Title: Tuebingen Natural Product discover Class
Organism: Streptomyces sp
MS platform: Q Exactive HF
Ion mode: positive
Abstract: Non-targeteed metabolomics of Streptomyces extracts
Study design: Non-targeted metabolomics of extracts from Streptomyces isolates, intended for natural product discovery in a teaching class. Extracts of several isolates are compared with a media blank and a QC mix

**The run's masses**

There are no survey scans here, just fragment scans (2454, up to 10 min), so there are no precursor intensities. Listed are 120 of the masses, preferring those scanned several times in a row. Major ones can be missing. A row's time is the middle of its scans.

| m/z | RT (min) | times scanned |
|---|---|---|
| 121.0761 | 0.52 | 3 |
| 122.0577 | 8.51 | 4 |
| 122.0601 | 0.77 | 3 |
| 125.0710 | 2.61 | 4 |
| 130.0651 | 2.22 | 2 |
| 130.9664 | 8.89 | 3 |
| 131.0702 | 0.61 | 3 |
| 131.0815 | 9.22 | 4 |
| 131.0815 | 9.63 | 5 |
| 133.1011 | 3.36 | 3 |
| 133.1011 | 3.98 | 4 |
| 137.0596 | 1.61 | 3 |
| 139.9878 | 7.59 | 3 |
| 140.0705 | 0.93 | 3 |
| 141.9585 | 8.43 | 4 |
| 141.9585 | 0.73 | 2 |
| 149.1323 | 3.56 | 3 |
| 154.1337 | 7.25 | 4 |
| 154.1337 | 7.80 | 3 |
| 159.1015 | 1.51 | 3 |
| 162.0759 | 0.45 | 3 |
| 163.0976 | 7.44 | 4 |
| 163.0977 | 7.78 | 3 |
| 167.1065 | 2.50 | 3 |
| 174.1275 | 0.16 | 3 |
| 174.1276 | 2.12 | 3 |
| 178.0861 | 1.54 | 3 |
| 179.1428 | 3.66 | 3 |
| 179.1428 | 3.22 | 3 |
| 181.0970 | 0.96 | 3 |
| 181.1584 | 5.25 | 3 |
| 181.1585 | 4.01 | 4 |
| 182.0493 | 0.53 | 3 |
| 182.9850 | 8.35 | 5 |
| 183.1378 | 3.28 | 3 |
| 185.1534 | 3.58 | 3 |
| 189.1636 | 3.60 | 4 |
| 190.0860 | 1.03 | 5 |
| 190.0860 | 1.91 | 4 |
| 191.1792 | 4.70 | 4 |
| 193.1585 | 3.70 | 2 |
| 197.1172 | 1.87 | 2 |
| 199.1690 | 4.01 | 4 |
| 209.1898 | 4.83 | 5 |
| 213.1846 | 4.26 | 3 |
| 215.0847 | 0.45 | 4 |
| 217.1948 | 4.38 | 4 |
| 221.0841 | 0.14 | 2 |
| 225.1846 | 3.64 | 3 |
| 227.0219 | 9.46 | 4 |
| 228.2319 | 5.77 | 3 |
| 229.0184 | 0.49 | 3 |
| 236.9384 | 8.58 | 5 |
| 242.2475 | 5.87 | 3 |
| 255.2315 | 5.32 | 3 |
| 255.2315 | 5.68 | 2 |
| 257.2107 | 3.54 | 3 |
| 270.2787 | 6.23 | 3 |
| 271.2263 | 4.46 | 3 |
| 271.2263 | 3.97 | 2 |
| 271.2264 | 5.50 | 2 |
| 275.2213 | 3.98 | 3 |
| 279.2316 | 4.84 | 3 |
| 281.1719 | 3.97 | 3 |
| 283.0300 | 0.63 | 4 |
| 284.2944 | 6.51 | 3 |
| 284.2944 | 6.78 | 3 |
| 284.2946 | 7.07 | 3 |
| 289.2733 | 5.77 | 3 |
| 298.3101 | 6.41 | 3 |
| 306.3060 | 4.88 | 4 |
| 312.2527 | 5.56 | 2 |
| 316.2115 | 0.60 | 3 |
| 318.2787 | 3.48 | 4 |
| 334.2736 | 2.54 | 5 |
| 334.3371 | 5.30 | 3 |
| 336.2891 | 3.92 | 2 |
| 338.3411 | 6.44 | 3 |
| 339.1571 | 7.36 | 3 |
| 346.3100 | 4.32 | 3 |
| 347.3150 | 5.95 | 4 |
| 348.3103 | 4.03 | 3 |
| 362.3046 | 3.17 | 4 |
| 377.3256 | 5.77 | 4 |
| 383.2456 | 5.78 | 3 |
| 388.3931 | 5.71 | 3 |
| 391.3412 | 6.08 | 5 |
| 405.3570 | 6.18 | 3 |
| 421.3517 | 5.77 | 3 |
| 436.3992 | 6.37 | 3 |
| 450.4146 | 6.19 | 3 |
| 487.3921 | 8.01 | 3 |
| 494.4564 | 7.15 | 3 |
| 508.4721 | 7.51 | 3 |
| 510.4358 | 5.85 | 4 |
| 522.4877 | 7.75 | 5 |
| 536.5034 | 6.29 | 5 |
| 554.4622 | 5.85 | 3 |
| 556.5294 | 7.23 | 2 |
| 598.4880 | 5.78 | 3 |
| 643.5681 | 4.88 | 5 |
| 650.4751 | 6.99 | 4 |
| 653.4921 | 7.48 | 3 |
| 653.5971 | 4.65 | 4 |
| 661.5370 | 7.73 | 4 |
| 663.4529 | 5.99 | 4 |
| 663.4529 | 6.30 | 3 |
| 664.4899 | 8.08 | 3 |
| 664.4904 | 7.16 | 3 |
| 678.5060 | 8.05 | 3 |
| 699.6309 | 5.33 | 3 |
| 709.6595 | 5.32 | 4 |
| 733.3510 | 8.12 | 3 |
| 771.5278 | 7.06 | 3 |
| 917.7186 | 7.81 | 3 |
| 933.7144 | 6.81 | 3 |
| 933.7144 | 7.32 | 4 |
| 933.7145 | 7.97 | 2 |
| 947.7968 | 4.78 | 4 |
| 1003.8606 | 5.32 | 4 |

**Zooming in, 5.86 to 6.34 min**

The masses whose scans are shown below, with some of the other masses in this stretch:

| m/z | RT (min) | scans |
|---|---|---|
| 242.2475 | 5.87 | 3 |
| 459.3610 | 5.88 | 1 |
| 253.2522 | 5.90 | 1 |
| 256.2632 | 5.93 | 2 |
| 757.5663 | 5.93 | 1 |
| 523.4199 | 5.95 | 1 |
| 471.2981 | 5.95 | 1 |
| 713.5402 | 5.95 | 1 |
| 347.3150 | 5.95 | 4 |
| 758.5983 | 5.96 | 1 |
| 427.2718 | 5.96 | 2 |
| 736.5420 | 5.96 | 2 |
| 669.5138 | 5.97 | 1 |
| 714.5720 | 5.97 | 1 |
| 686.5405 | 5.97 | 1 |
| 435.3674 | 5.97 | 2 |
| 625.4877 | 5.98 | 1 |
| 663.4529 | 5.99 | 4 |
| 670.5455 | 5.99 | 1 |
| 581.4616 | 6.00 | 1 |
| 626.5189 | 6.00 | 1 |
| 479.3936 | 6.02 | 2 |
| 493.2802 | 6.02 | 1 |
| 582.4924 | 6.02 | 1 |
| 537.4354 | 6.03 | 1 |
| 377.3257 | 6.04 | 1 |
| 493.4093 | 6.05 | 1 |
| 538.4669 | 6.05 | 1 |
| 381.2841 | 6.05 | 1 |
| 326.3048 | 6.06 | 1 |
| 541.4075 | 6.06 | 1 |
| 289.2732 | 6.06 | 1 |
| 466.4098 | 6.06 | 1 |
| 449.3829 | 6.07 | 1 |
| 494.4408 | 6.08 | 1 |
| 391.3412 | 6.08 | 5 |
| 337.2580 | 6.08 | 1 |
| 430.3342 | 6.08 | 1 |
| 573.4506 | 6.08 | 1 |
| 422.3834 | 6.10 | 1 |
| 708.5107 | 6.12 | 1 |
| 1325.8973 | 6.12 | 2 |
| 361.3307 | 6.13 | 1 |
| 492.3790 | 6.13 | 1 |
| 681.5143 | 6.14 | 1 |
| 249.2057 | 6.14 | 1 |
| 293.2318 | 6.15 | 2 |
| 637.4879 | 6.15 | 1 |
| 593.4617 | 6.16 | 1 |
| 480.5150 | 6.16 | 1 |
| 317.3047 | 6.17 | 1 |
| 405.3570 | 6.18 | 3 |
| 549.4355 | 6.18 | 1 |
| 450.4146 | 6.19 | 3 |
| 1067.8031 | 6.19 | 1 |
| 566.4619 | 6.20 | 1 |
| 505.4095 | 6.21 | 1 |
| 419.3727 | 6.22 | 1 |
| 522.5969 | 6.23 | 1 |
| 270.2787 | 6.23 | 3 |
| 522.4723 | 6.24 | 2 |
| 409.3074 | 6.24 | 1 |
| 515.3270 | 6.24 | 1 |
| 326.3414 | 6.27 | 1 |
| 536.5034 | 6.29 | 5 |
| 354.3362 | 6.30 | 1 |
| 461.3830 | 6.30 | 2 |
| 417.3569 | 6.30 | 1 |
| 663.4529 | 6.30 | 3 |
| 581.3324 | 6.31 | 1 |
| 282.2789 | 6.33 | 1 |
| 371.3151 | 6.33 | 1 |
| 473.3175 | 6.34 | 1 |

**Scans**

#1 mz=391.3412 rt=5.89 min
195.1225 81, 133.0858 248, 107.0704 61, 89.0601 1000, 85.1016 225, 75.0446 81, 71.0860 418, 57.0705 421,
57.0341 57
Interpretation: Tentatively 2-[2-[2-(2-tetradecoxyethoxy)ethoxy]ethoxy]ethanol, CCCCCCCCCCCCCCOCCOCCOCCOCCO or a related isomer (C22H46O5, [M+H]+).
Assigned peaks:
  57.0341: C3H5O+
  57.0705: C4H9+
  71.0860: C5H11+
  75.0446: C3H7O2+
  85.1016: C6H13+
  107.0704: C4H11O3+
  195.1225: C8H19O5+

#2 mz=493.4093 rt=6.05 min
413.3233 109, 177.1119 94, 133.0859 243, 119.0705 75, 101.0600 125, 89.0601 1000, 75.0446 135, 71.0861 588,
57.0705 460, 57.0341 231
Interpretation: C27H57O7+; most likely C27H56O7 as [M+H]+. No structure assigned.
Assigned peaks:
  57.0341: C3H5O+
  57.0705: C4H9+
  71.0861: C5H11+
  75.0446: C3H7O2+
  101.0600: C5H9O2+
  119.0705: C5H11O3+

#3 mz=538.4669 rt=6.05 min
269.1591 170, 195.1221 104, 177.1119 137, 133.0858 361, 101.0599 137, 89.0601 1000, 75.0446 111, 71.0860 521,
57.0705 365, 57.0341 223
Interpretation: Tentatively CCCCCCCCCCCCCCCCCOCCOCCOCCOCCOCCOCCO or a related isomer (C29H60O7, [M+NH4]+).
Assigned peaks:
  57.0341: C3H5O+
  57.0705: C4H9+
  71.0860: C5H11+
  75.0446: C3H7O2+
  101.0599: C5H9O2+
  195.1221: C8H19O5+
  269.1591: C11H25O7+

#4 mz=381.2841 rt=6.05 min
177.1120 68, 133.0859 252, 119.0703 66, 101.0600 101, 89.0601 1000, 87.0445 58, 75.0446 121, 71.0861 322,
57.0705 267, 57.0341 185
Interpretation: C19H41O7+; most likely C19H40O7 as [M+H]+. No structure assigned.
Structure candidates for C19H40O7 [M+H]+, most likely first:
  CCCCC(CC)COCC(O)COCCOCCOCCOCCO (in silico) (14%)
  CCCCCCCCOCC(O)COCCOCCOCCOCCO (in silico) (5%)
  none of these (81%)
Assigned peaks:
  57.0341: C3H5O+
  57.0705: C4H9+
  71.0861: C5H11+
  75.0446: C3H7O2+
  87.0445: C4H7O2+
  89.0601: C4H9O2+
  101.0600: C5H9O2+
  119.0703: C5H11O3+
  133.0859: C6H13O3+
  177.1120: C8H17O4+

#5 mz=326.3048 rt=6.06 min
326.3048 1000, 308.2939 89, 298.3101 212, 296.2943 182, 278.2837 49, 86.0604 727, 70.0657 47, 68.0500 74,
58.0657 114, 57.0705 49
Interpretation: C20H40NO2+; most likely C20H39NO2 as [M+H]+. No structure assigned.
Assigned peaks:
  57.0705: C4H9+
  58.0657: C3H8N+
  68.0500: C4H6N+
  70.0657: C4H8N+
  86.0604: C4H8NO+
  298.3101: C19H40NO+ loss of CO
  326.3048: C20H40NO2+ (precursor)

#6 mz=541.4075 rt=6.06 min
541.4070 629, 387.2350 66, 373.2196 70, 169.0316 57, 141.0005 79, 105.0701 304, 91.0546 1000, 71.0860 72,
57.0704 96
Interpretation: Fragments with one fitting formula: 105.0701 C8H9+, 91.0546 C7H7+, 71.0860 C5H11+, 57.0704 C4H9+. Often a marker: 91.0546 (benzyl or tropylium); isomers are possible.

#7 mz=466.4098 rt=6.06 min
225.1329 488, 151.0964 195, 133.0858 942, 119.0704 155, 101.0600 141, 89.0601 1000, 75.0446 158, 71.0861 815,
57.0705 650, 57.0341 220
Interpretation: C25H56NO6+; most likely C25H52O6 as [M+NH4]+. No structure assigned.
Assigned peaks:
  57.0341: C3H5O+
  57.0705: C4H9+
  71.0861: C5H11+
  75.0446: C3H7O2+
  101.0600: C5H9O2+
  119.0704: C5H11O3+
  151.0964: C6H15O4+
  225.1329: C9H21O6+

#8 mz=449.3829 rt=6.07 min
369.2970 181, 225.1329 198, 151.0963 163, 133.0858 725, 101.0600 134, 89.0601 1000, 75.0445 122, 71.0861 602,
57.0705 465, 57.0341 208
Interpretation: Appears at about the same time as scan 7, and together they fit one molecule, C25H52O6, as [M+NH4]+ there and [M+H]+ here. The ion is then C25H53O6+.
Assigned peaks:
  57.0341: C3H5O+
  57.0705: C4H9+
  71.0861: C5H11+
  75.0445: C3H7O2+
  101.0600: C5H9O2+
  151.0963: C6H15O4+
  225.1329: C9H21O6+

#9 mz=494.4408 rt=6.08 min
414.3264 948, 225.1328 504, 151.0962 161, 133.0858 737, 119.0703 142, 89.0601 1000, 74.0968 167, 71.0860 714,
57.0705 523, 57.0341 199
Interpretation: Tentatively CCCCCCCCCCCCCCCCCOCCOCCOCCOCCOCCO or a related isomer (C27H56O6, [M+NH4]+).
Assigned peaks:
  57.0341: C3H5O+
  57.0705: C4H9+
  71.0860: C5H11+
  119.0703: C5H11O3+
  151.0962: C6H15O4+
  225.1328: C9H21O6+

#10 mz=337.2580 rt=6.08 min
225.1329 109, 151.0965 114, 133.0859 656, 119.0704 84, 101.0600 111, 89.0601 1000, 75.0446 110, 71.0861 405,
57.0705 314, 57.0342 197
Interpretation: C17H37O6+; most likely C17H36O6 as [M+H]+. No structure assigned.
Structure candidates for C17H36O6 [M+H]+, most likely first:
  CCCCC(CC)COCC(O)COCCOCCOCCO (in silico) (12%)
  CCCCCCCCOCC(O)COCCOCCOCCO (in silico) (6%)
  none of these (82%)
Assigned peaks:
  57.0342: C3H5O+
  57.0705: C4H9+
  71.0861: C5H11+
  75.0446: C3H7O2+
  89.0601: C4H9O2+
  101.0600: C5H9O2+
  119.0704: C5H11O3+
  133.0859: C6H13O3+
  151.0965: C6H15O4+
  225.1329: C9H21O6+

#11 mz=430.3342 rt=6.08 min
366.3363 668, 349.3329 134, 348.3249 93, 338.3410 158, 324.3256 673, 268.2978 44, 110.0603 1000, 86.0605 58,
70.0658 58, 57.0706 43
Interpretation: Fragments with one fitting formula: 110.0603 C6H8NO+, 86.0605 C4H8NO+.

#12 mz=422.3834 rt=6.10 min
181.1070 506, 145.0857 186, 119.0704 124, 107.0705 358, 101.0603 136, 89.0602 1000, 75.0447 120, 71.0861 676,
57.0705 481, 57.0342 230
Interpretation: Tentative composition C23H52NO5+.
Assigned peaks:
  57.0342: C3H5O+
  57.0705: C4H9+
  71.0861: C5H11+
  75.0447: C3H7O2+
  101.0603: C5H9O2+
  107.0705: C4H11O3+
  119.0704: C5H11O3+
  145.0857: C7H13O3+
  181.1070: C7H17O5+

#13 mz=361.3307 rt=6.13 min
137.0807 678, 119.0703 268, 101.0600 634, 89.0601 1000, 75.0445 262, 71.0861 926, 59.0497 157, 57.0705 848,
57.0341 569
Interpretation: Tentatively 1-hexadecoxy-3-(2-hydroxyethoxy)propan-2-ol, CCCCCCCCCCCCCCCCOCC(O)COCCO or a related isomer (C21H44O4, [M+H]+).
Structure candidates for C21H44O4 [M+H]+, most likely first:
  1-hexadecoxy-3-(2-hydroxyethoxy)propan-2-ol, CCCCCCCCCCCCCCCCOCC(O)COCCO (36%)
  3-(2-hexadecoxyethoxy)propane-1,2-diol, CCCCCCCCCCCCCCCCOCCOCC(O)CO (7%)
  none of these (57%)
Assigned peaks:
  57.0341: C3H5O+
  57.0705: C4H9+
  59.0497: C3H7O+
  71.0861: C5H11+
  75.0445: C3H7O2+
  101.0600: C5H9O2+
  119.0703: C5H11O3+
  137.0807: C5H13O4+

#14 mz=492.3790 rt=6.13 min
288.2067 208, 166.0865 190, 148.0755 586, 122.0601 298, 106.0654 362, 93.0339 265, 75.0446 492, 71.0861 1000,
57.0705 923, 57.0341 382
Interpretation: Fragments with one fitting formula: 166.0865 C9H12NO2+, 148.0755 C9H10NO+, 122.0601 C7H8NO+, 106.0654 C7H8N+, 93.0339 C6H5O+, 75.0446 C3H7O2+, 71.0861 C5H11+.

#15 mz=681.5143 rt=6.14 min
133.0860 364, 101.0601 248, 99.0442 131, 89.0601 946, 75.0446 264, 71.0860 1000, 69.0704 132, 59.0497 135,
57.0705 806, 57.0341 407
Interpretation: Tentative composition C36H73O11+.
Assigned peaks:
  57.0341: C3H5O+
  57.0705: C4H9+
  59.0497: C3H7O+
  69.0704: C5H9+
  71.0860: C5H11+
  75.0446: C3H7O2+
  89.0601: C4H9O2+
  99.0442: C5H7O2+
  101.0601: C5H9O2+
  133.0860: C6H13O3+

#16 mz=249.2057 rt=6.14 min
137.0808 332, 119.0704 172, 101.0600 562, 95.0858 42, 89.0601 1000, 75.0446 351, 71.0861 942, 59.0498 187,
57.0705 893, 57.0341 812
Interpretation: C13H29O4+; most likely C13H28O4 as [M+H]+. No structure assigned.
Structure candidates for C13H28O4 [M+H]+, most likely first:
  3-(2-octoxyethoxy)propane-1,2-diol, CCCCCCCCOCCOCC(O)CO (18%)
  CCCCCCCCOCC(O)COCCO (in silico) (9%)
  none of these (73%)
Assigned peaks:
  57.0341: C3H5O+
  57.0705: C4H9+
  59.0498: C3H7O+
  71.0861: C5H11+
  75.0446: C3H7O2+
  89.0601: C4H9O2+
  95.0858: C7H11+
  101.0600: C5H9O2+
  119.0704: C5H11O3+
  137.0808: C5H13O4+

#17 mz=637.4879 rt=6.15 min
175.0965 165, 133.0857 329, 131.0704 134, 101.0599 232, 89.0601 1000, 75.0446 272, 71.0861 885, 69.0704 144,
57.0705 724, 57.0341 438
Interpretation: Tentative composition C34H69O10+.
Assigned peaks:
  57.0341: C3H5O+
  57.0705: C4H9+
  69.0704: C5H9+
  71.0861: C5H11+
  75.0446: C3H7O2+
  101.0599: C5H9O2+
  131.0704: C6H11O3+
  175.0965: C8H15O4+

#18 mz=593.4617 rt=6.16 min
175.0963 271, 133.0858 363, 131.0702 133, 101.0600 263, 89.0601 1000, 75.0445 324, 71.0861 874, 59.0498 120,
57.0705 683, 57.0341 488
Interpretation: Tentative composition C32H65O9+.
Assigned peaks:
  57.0341: C3H5O+
  57.0705: C4H9+
  59.0498: C3H7O+
  71.0861: C5H11+
  75.0445: C3H7O2+
  101.0600: C5H9O2+
  131.0702: C6H11O3+
  175.0963: C8H15O4+

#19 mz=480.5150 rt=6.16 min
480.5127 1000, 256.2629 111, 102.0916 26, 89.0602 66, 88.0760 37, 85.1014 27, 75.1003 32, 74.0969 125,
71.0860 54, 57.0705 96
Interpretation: Fragments with one fitting formula: 102.0916 C5H12NO+, 89.0602 C4H9O2+, 88.0760 C4H10NO+, 85.1014 C6H13+, 74.0969 C4H12N+, 71.0860 C5H11+. Often a marker: 89.0602 (polyethylene glycol unit); isomers are possible.

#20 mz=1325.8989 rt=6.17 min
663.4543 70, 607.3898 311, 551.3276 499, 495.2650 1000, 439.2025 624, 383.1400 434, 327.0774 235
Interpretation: [2M+H]+ of C42H63O4P; best candidate, uncertain: Tris(2,4-di-tert-butylphenyl)phosphate, CC(C)(C)c1ccc(OP(=O)(Oc2ccc(C(C)(C)C)cc2C(C)(C)C)Oc2ccc(C(C)(C)C)cc2C(C)(C)C)c(C(C)(C)C)c1. This ion alone may not settle the call.
Assigned peaks:
  327.0774: C11H21O7P2+
  383.1400: C15H29O7P2+
  439.2025: C19H37O7P2+
  495.2650: C23H45O7P2+

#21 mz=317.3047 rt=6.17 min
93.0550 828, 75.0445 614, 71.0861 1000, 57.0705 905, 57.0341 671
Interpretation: Likely the lipid MG O-16:0 (C19H40O3, [M+H]+).
Assigned peaks:
  57.0341: C3H5O+
  57.0705: C4H9+
  71.0861: C5H11+
  75.0445: C3H7O2+
  93.0550: C3H9O3+

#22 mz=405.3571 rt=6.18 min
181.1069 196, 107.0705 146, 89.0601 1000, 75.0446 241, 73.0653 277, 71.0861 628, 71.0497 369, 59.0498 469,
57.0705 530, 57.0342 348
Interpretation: C23H49O5+; most likely C23H48O5 as [M+H]+. No structure assigned. Likely class: Glycerolipids.
Assigned peaks:
  57.0342: C3H5O+
  57.0705: C4H9+
  59.0498: C3H7O+
  71.0497: C4H7O+
  71.0861: C5H11+
  73.0653: C4H9O+
  75.0446: C3H7O2+
  107.0705: C4H11O3+
  181.1069: C7H17O5+

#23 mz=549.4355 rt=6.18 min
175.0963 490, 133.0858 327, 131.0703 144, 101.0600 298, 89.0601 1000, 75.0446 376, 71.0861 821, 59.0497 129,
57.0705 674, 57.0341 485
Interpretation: C30H61O8+; most likely C30H60O8 as [M+H]+. No structure assigned.
Assigned peaks:
  57.0341: C3H5O+
  57.0705: C4H9+
  59.0497: C3H7O+
  71.0861: C5H11+
  75.0446: C3H7O2+
  101.0600: C5H9O2+
  131.0703: C6H11O3+
  175.0963: C8H15O4+

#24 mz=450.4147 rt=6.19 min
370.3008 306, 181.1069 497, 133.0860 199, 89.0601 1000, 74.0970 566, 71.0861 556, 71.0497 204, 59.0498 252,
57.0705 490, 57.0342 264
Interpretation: Tentative composition C25H56NO5+.
Assigned peaks:
  57.0342: C3H5O+
  57.0705: C4H9+
  59.0498: C3H7O+
  71.0497: C4H7O+
  71.0861: C5H11+
  181.1069: C7H17O5+

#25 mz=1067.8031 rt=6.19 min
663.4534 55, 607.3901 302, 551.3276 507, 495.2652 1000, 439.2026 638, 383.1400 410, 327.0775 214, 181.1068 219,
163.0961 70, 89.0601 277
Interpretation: Fragments with one fitting formula: 89.0601 C4H9O2+. Often a marker: 89.0601 (polyethylene glycol unit); isomers are possible.

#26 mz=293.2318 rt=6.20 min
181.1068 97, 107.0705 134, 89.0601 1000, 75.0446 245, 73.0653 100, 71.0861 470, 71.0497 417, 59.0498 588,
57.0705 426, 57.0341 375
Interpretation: C15H33O5+; most likely C15H32O5 as [M+H]+. No structure assigned. Likely class: Glycerolipids.
Assigned peaks:
  57.0341: C3H5O+
  57.0705: C4H9+
  59.0498: C3H7O+
  71.0497: C4H7O+
  71.0861: C5H11+
  73.0653: C4H9O+
  75.0446: C3H7O2+
  89.0601: C4H9O2+
  107.0705: C4H11O3+
  181.1068: C7H17O5+

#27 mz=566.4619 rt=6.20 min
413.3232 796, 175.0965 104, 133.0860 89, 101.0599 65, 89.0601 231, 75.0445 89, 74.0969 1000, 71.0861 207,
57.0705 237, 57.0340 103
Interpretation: Appears at about the same time as scan 23, and together they fit one molecule, C30H60O8, as [M+H]+ there and [M+NH4]+ here. The ion is then C30H64NO8+.
Assigned peaks:
  57.0340: C3H5O+
  57.0705: C4H9+
  71.0861: C5H11+
  75.0445: C3H7O2+
  101.0599: C5H9O2+
  175.0965: C8H15O4+

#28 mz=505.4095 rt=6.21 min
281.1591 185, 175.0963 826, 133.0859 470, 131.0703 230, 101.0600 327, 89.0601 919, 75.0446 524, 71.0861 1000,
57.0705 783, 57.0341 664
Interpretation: C28H57O7+; most likely C28H56O7 as [M+H]+. No structure assigned.
Assigned peaks:
  57.0341: C3H5O+
  57.0705: C4H9+
  71.0861: C5H11+
  75.0446: C3H7O2+
  101.0600: C5H9O2+
  131.0703: C6H11O3+
  175.0963: C8H15O4+
  281.1591: C12H25O7+

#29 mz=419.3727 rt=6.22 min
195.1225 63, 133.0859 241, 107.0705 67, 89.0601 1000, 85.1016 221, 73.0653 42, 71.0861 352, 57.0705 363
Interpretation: C24H51O5+; most likely C24H50O5 as [M+H]+. No structure assigned.
Assigned peaks:
  57.0705: C4H9+
  71.0861: C5H11+
  73.0653: C4H9O+
  85.1016: C6H13+
  107.0705: C4H11O3+
  195.1225: C8H19O5+

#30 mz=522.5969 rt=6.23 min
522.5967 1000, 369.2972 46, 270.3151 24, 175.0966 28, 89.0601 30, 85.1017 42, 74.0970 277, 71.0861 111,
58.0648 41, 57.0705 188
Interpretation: The ion is C36H76N+. Likely class: Organonitrogen compounds.
Assigned peaks:
  57.0705: C4H9+
  58.0648: C3H8N+
  71.0861: C5H11+
  74.0970: C4H12N+
  85.1017: C6H13+
  270.3151: C18H40N+
  522.5967: C36H76N+ (precursor)

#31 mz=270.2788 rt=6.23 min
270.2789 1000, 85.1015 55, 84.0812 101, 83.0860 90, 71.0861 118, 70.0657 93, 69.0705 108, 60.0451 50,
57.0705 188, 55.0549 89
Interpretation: C17H36NO+; most likely C17H35NO as [M+H]+. No structure assigned.
Assigned peaks:
  55.0549: C4H7+
  57.0705: C4H9+
  60.0451: C2H6NO+
  69.0705: C5H9+
  70.0657: C4H8N+
  71.0861: C5H11+
  83.0860: C6H11+
  84.0812: C5H10N+
  85.1015: C6H13+
  270.2789: C17H36NO+ (precursor)

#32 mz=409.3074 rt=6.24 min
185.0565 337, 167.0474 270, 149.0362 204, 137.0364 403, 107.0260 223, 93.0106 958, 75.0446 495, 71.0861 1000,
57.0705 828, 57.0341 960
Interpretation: Fragments with one fitting formula: 75.0446 C3H7O2+, 71.0861 C5H11+, 57.0341 C3H5O+. Tentative formulas, best first: C21H46O5P+, score 0.33.

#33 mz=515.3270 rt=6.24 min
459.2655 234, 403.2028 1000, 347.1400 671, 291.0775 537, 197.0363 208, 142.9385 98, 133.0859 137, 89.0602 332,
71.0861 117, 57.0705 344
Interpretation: C31H48O4P+; most likely C31H47O4P as [M+H]+. No structure assigned.

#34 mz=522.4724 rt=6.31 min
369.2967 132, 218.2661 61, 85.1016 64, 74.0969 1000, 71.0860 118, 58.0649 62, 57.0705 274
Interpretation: Fragments with one fitting formula: 85.1016 C6H13+, 74.0969 C4H12N+, 71.0860 C5H11+, 58.0649 C3H8N+.

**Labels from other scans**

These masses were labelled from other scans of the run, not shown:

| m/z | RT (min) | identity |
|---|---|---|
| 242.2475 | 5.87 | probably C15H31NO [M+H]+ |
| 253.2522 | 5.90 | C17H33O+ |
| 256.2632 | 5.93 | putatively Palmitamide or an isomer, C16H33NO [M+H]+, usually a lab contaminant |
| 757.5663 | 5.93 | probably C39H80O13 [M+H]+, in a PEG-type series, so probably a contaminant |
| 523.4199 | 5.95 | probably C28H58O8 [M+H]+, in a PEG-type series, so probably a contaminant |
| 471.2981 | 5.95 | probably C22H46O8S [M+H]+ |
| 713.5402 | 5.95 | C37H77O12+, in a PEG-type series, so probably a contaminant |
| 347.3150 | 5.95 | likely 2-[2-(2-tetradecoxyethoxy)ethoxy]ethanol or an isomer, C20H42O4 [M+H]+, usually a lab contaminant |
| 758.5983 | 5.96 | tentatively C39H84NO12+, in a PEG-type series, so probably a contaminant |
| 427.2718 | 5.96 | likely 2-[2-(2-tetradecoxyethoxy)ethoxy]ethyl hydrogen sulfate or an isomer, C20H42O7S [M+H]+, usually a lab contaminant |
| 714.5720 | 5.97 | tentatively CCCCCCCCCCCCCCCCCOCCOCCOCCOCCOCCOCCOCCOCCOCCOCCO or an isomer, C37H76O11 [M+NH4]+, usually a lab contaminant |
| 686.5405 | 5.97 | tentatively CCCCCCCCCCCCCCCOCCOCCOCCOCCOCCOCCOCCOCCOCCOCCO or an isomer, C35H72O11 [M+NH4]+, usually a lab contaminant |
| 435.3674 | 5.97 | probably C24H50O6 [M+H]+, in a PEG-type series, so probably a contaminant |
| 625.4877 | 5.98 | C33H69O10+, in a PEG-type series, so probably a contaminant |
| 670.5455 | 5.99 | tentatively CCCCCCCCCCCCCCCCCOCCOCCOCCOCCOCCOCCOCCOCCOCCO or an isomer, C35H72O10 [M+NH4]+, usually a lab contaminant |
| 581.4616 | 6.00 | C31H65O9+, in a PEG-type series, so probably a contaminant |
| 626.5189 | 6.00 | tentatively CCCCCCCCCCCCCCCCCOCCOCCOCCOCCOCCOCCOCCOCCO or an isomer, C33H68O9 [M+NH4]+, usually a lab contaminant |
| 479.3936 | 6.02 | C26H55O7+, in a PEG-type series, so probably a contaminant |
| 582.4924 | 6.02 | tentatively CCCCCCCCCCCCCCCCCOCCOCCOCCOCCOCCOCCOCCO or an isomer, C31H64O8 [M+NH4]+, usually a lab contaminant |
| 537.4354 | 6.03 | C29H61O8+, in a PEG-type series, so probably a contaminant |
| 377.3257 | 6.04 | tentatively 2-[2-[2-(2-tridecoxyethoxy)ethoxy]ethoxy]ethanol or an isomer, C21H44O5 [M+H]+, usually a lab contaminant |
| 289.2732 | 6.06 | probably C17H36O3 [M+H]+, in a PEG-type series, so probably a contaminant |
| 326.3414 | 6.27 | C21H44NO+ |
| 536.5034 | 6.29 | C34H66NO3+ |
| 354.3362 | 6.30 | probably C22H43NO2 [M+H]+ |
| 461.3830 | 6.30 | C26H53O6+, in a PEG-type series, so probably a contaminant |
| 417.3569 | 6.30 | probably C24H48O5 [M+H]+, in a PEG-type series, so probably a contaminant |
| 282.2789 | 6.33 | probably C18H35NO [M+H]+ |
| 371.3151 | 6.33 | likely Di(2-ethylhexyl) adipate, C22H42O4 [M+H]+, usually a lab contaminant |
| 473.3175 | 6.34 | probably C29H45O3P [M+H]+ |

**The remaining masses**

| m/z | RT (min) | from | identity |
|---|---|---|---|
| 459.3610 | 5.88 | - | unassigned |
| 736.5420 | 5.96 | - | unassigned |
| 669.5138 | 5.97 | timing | probably [M+H]+ of the molecule that gives 686.5405 (C35H72O11), usually a lab contaminant |
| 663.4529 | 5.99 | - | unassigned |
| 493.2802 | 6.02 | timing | probably [M+Na]+ of the molecule that gives 471.2981 (C22H46O8S) |
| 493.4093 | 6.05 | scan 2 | probably C27H56O7 [M+H]+, in a PEG-type series, so probably a contaminant |
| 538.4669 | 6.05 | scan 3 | tentatively CCCCCCCCCCCCCCCCCOCCOCCOCCOCCOCCOCCO or an isomer, C29H60O7 [M+NH4]+, usually a lab contaminant |
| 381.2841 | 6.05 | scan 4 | probably C19H40O7 [M+H]+ |
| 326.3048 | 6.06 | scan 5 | probably C20H39NO2 [M+H]+ |
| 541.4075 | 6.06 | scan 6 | unassigned |
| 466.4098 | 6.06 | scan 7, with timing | probably [M+NH4]+ of the molecule that gives 449.3829 (C25H52O6), in a PEG-type series, so probably a contaminant |
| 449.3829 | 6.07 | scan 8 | probably C25H52O6 [M+H]+, in a PEG-type series, so probably a contaminant |
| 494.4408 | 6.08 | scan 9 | tentatively CCCCCCCCCCCCCCCCCOCCOCCOCCOCCOCCO or an isomer, C27H56O6 [M+NH4]+, usually a lab contaminant |
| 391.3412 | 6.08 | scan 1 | tentatively 2-[2-[2-(2-tetradecoxyethoxy)ethoxy]ethoxy]ethanol or an isomer, C22H46O5 [M+H]+, usually a lab contaminant |
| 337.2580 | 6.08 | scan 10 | probably C17H36O6 [M+H]+ |
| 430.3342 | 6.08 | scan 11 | unassigned |
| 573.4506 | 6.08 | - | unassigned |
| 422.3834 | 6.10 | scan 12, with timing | probably [M+NH4]+ of the molecule that gives 405.3570 (C23H48O5), in a PEG-type series, so probably a contaminant |
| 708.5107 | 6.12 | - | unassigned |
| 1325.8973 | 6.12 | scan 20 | tentatively Tris(2,4-di-tert-butylphenyl)phosphate, C42H63O4P [2M+H]+, usually a lab contaminant |
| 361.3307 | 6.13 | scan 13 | tentatively 1-hexadecoxy-3-(2-hydroxyethoxy)propan-2-ol or an isomer, C21H44O4 [M+H]+, usually a lab contaminant |
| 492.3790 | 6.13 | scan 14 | unassigned |
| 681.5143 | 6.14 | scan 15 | tentatively C36H73O11+, in a PEG-type series, so probably a contaminant |
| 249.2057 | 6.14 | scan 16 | probably C13H28O4 [M+H]+ |
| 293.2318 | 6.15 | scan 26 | probably C15H32O5 [M+H]+ |
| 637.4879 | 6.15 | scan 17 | tentatively C34H69O10+, in a PEG-type series, so probably a contaminant |
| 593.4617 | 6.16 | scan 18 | tentatively C32H65O9+, in a PEG-type series, so probably a contaminant |
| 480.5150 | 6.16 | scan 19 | unassigned |
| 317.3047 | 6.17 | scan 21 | likely MG O-16:0, C19H40O3 [M+H]+, though it lies in a PEG-type series |
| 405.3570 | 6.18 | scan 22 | probably C23H48O5 [M+H]+, in a PEG-type series, so probably a contaminant |
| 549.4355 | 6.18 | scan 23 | probably C30H60O8 [M+H]+, in a PEG-type series, so probably a contaminant |
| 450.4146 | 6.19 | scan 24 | tentatively C25H56NO5+, in a PEG-type series, so probably a contaminant |
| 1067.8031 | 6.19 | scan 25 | unassigned |
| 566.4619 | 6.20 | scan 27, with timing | probably [M+NH4]+ of the molecule that gives 549.4355 (C30H60O8), in a PEG-type series, so probably a contaminant |
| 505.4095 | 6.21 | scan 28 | probably C28H56O7 [M+H]+, in a PEG-type series, so probably a contaminant |
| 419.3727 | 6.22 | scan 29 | probably C24H50O5 [M+H]+ |
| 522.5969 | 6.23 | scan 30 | C36H76N+ |
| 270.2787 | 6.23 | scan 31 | probably C17H35NO [M+H]+ |
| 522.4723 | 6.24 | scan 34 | unassigned |
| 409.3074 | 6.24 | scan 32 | unassigned |
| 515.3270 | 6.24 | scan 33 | probably C31H47O4P [M+H]+ |
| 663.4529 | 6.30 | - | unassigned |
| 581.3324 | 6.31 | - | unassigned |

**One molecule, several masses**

- At 5.95 min, 2 masses probably come from one molecule, C22H46O8S: 471.2981 [M+H]+ and 493.2802 [M+Na]+.
- At 5.97 min, 2 masses probably come from one molecule, tentatively CCCCCCCCCCCCCCCOCCOCCOCCOCCOCCOCCOCCOCCOCCOCCO or an isomer (C35H72O11), usually a lab contaminant: 686.5405 [M+NH4]+ and 669.5138 [M+H]+.
- At 6.07 min, 2 masses probably come from one molecule, C25H52O6, in a PEG-type series, so probably a contaminant: 449.3829 [M+H]+ and 466.4098 [M+NH4]+.
- At 6.18 min, 2 masses probably come from one molecule, C23H48O5, in a PEG-type series, so probably a contaminant: 405.3570 [M+H]+ and 422.3834 [M+NH4]+.
- At 6.18 min, 2 masses probably come from one molecule, C30H60O8, in a PEG-type series, so probably a contaminant: 549.4355 [M+H]+ and 566.4619 [M+NH4]+.